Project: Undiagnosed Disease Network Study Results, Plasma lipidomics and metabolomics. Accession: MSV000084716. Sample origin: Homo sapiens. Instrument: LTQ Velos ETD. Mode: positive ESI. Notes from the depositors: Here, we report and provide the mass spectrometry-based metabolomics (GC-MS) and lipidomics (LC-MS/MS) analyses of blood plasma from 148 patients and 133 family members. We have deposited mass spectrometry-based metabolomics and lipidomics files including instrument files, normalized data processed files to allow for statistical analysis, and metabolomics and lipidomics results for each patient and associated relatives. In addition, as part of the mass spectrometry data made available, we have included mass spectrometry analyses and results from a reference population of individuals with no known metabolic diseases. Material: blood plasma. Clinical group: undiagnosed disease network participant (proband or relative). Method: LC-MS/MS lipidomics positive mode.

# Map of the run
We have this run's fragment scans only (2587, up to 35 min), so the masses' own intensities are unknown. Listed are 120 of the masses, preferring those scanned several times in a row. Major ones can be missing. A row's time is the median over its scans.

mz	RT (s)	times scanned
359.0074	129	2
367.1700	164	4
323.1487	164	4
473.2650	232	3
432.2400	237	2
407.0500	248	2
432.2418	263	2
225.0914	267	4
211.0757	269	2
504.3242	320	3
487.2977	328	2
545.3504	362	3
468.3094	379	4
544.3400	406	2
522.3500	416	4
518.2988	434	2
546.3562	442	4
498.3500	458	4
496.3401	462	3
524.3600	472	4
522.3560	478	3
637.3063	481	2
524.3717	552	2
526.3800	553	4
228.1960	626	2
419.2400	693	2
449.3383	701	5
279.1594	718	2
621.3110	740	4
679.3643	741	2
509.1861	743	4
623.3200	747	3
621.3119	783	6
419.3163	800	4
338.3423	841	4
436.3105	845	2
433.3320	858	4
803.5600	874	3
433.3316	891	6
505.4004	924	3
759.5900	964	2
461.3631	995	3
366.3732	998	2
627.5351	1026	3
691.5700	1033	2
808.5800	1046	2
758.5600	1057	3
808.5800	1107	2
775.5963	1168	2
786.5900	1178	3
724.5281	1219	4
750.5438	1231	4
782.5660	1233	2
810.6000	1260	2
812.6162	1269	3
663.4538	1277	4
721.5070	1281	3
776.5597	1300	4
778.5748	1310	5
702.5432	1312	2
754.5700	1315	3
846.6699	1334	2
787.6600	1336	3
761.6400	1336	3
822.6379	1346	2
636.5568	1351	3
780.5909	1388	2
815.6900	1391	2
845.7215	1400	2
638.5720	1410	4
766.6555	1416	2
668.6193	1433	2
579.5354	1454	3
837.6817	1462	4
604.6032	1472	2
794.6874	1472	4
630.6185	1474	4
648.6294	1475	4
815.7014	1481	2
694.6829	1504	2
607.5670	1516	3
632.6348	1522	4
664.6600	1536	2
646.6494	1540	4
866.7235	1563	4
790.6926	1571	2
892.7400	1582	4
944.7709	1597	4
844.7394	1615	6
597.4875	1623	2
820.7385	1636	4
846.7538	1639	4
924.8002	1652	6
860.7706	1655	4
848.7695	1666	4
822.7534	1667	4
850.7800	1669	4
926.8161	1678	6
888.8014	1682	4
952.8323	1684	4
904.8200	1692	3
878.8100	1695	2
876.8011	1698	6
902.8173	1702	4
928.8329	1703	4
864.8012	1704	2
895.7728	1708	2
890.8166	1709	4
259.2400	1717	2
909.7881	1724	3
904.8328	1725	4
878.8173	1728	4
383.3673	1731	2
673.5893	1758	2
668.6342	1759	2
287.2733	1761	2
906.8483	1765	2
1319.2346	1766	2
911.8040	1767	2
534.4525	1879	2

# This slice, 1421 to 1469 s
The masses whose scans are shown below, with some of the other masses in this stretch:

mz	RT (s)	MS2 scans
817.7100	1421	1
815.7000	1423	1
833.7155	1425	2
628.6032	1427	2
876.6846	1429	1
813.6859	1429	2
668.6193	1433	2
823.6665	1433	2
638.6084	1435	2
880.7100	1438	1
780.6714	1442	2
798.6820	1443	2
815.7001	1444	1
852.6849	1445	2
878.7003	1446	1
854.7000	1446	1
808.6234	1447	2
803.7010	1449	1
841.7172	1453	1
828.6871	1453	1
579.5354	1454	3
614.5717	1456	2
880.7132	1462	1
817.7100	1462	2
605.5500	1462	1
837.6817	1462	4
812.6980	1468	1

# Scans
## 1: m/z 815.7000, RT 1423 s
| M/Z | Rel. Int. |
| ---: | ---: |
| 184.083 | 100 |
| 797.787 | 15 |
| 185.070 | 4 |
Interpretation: Tentative composition C47H96N2O6P+.

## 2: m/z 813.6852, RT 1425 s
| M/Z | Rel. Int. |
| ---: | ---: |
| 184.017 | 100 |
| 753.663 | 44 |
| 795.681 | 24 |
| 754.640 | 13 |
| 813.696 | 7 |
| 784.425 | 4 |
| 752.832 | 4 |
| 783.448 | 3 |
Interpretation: Tentative composition C47H94N2O6P+. A better scan would help confirm this.

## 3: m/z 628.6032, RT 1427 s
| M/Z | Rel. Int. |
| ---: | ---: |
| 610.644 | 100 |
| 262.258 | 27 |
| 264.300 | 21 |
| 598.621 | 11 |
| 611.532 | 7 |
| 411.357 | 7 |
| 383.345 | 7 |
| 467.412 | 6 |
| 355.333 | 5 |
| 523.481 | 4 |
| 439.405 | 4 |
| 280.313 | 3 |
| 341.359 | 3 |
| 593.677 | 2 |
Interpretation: Composition C42H78NO2+; not identified further. A better scan would help confirm this. Some main peaks are unassigned, so the spectrum may be mixed.

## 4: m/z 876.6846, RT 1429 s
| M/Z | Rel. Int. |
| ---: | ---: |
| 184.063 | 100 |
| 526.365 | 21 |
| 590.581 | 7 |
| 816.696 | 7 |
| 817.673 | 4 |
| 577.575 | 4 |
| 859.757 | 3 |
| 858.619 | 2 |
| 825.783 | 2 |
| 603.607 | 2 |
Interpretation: Tentative composition C52H95NO7P+. A better scan would help confirm this.

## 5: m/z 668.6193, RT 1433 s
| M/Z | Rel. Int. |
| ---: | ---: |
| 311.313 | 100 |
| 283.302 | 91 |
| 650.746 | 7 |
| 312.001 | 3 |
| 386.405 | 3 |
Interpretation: Tentative composition C41H82NO5+. A better scan would help confirm this. Some main peaks are unassigned, so the spectrum may be mixed.

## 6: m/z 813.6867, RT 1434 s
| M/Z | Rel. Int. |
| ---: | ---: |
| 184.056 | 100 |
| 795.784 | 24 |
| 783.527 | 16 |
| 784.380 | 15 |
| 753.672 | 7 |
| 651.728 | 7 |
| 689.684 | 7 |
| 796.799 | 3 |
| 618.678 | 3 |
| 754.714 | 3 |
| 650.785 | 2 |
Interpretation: Tentative composition C47H94N2O6P+. A better scan would help confirm this. Some main peaks are unassigned, so the spectrum may be mixed.

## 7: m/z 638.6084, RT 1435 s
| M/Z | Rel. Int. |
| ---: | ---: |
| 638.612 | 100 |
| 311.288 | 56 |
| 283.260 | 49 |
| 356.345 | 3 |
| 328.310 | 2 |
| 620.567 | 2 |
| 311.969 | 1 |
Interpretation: Tentative composition C40H80NO4+. Some main peaks are unassigned, so the spectrum may be mixed.

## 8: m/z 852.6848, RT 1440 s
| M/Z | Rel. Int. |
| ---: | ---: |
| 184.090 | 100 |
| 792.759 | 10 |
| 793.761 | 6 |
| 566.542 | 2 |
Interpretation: Likely the lipid PC O-42:4 (C50H94NO7P, [M+H]+). A better scan would help confirm this.

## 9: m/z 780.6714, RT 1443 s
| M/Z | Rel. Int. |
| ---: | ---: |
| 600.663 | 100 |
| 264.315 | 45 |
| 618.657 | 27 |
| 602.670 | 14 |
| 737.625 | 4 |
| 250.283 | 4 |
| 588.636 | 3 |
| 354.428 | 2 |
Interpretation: Composition C47H90NO7+; not identified further. A better scan would help confirm this.

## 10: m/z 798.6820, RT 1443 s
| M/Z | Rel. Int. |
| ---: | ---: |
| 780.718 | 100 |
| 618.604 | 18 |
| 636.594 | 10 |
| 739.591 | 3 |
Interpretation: Tentative composition C47H92NO8+. Some main peaks are unassigned, so the spectrum may be mixed.

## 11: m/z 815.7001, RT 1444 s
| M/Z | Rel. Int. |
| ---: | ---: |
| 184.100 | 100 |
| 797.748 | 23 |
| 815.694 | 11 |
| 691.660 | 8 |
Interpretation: Tentatively the lipid SM 42:1;O2 (C47H95N2O6P, [M+H]+).

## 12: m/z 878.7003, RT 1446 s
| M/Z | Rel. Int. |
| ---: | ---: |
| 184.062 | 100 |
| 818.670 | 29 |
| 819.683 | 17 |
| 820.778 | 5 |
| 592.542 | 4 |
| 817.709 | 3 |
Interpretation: C52H97NO7P+; most likely C52H96NO7P as [M+H]+. No structure assigned. A better scan would help confirm this.

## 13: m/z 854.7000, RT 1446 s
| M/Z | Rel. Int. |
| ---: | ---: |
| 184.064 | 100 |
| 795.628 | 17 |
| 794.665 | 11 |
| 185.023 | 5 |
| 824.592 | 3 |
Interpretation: Tentative composition C50H97NO7P+. A better scan would help confirm this.

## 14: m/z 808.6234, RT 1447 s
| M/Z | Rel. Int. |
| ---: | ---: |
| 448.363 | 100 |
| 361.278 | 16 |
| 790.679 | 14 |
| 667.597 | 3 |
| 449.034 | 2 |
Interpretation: Composition C47H87NO7P+; not identified further. A better scan would help confirm this.

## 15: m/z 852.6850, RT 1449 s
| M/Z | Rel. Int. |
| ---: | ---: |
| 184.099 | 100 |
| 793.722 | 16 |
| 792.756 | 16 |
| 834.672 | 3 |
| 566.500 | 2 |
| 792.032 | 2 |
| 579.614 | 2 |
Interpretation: Tentative composition C50H95NO7P+. A better scan would help confirm this.

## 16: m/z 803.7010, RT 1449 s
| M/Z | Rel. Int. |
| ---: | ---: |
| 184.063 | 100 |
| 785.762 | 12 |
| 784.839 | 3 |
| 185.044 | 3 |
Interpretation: Tentative composition C46H96N2O6P+. A better scan would help confirm this.

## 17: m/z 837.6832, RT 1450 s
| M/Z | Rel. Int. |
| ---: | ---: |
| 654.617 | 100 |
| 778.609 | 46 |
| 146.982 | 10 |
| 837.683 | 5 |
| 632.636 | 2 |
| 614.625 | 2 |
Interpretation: Fragment formulas: 778.609 C44H86NNaO6P+, 146.982 C2H5NaO4P+. Likely the lipid SM 42:1;O2 (C47H95N2O6P, [M+Na]+).

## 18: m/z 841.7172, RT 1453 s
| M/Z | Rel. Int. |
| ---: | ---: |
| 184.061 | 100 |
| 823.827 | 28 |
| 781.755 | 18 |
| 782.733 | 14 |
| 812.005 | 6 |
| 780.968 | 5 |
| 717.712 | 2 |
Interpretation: Tentative composition C49H98N2O6P+. A better scan would help confirm this.

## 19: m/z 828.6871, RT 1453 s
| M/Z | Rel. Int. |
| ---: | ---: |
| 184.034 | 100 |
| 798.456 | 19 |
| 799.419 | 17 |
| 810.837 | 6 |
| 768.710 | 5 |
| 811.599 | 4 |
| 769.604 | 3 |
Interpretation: Tentative composition C48H95NO7P+. A better scan would help confirm this. Some main peaks are unassigned, so the spectrum may be mixed.

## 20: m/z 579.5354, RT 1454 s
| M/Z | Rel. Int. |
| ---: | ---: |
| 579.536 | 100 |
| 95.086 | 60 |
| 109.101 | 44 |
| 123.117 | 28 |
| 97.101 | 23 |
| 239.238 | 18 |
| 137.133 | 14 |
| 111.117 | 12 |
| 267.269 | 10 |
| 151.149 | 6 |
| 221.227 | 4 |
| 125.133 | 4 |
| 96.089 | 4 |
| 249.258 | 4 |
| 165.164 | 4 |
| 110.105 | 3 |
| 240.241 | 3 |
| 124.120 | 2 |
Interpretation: Tentative composition C37H71O4+.

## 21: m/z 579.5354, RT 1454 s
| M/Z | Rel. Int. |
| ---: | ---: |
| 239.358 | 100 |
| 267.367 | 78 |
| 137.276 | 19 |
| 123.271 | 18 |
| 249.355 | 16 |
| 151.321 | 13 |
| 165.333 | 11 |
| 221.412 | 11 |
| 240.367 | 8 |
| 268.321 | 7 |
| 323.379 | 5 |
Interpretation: Composition C37H71O4+; not identified further. A better scan would help confirm this.

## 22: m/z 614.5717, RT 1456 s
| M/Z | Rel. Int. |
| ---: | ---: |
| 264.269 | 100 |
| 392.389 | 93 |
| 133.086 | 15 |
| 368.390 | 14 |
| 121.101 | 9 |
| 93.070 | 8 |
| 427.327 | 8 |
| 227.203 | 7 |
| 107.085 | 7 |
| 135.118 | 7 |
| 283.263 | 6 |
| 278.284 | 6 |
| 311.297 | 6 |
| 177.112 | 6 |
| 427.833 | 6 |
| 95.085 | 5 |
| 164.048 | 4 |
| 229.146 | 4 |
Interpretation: Tentative composition C37H76NO5+.

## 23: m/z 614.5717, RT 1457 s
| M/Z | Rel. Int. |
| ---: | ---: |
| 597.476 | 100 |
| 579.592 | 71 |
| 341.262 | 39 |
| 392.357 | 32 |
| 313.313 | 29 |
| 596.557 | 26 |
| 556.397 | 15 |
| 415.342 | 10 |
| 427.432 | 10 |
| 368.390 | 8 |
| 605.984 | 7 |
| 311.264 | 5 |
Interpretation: Tentative composition C37H76NO5+.

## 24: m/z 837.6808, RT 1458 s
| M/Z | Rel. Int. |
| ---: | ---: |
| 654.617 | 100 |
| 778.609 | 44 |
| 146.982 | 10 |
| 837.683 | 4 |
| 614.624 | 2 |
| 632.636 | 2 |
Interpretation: Likely the lipid SM 42:1;O2 (C47H95N2O6P, [M+Na]+).

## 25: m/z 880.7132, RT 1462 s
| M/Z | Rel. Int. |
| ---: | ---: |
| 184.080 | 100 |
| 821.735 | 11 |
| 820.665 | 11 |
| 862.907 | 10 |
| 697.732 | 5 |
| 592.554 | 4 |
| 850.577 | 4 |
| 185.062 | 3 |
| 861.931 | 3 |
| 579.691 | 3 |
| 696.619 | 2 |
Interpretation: Tentative composition C52H99NO7P+. A better scan would help confirm this.

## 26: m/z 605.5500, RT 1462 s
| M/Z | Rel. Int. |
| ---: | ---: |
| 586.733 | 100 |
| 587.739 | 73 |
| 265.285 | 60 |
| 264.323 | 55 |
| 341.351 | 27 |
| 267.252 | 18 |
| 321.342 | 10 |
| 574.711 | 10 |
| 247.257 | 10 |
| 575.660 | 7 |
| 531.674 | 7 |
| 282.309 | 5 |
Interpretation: Tentative composition C39H73O4+. A better scan would help confirm this.

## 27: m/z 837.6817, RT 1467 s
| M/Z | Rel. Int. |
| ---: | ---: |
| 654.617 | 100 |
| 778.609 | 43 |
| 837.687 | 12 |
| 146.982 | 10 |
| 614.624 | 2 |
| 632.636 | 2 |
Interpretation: Likely the lipid SM 42:1;O2 (C47H95N2O6P, [M+Na]+).

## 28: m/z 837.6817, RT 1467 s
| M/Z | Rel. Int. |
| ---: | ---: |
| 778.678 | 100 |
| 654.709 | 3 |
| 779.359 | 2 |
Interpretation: Composition C47H95N2NaO6P+; not identified further. A better scan would help confirm this.

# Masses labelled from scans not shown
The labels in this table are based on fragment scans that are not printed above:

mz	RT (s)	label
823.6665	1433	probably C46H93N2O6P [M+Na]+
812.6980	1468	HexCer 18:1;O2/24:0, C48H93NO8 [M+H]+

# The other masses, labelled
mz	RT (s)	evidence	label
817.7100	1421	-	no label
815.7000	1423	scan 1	tentatively C47H96N2O6P+
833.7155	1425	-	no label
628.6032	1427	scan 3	probably C42H78NO2+ (the spectrum may be mixed)
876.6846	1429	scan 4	tentatively C52H95NO7P+
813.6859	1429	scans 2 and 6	tentatively C47H94N2O6P+
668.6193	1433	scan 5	tentatively C41H82NO5+ (the spectrum may be mixed)
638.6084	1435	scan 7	tentatively C40H80NO4+ (the spectrum may be mixed)
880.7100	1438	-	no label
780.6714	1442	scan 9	probably C47H90NO7+
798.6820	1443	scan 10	tentatively C47H92NO8+ (the spectrum may be mixed)
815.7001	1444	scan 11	tentatively SM 42:1;O2, C47H95N2O6P [M+H]+
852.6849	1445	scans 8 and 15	likely PC O-42:4, C50H94NO7P [M+H]+
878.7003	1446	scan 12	probably C52H96NO7P [M+H]+
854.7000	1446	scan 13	tentatively C50H97NO7P+
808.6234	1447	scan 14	probably C47H87NO7P+
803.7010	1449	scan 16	tentatively C46H96N2O6P+
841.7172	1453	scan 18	tentatively C49H98N2O6P+
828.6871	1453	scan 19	tentatively C48H95NO7P+ (the spectrum may be mixed)
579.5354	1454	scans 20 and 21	tentatively C37H71O4+
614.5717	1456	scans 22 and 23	tentatively C37H76NO5+
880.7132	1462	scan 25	tentatively C52H99NO7P+
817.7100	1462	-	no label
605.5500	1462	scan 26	tentatively C39H73O4+
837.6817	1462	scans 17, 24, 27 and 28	likely SM 42:1;O2, C47H95N2O6P [M+Na]+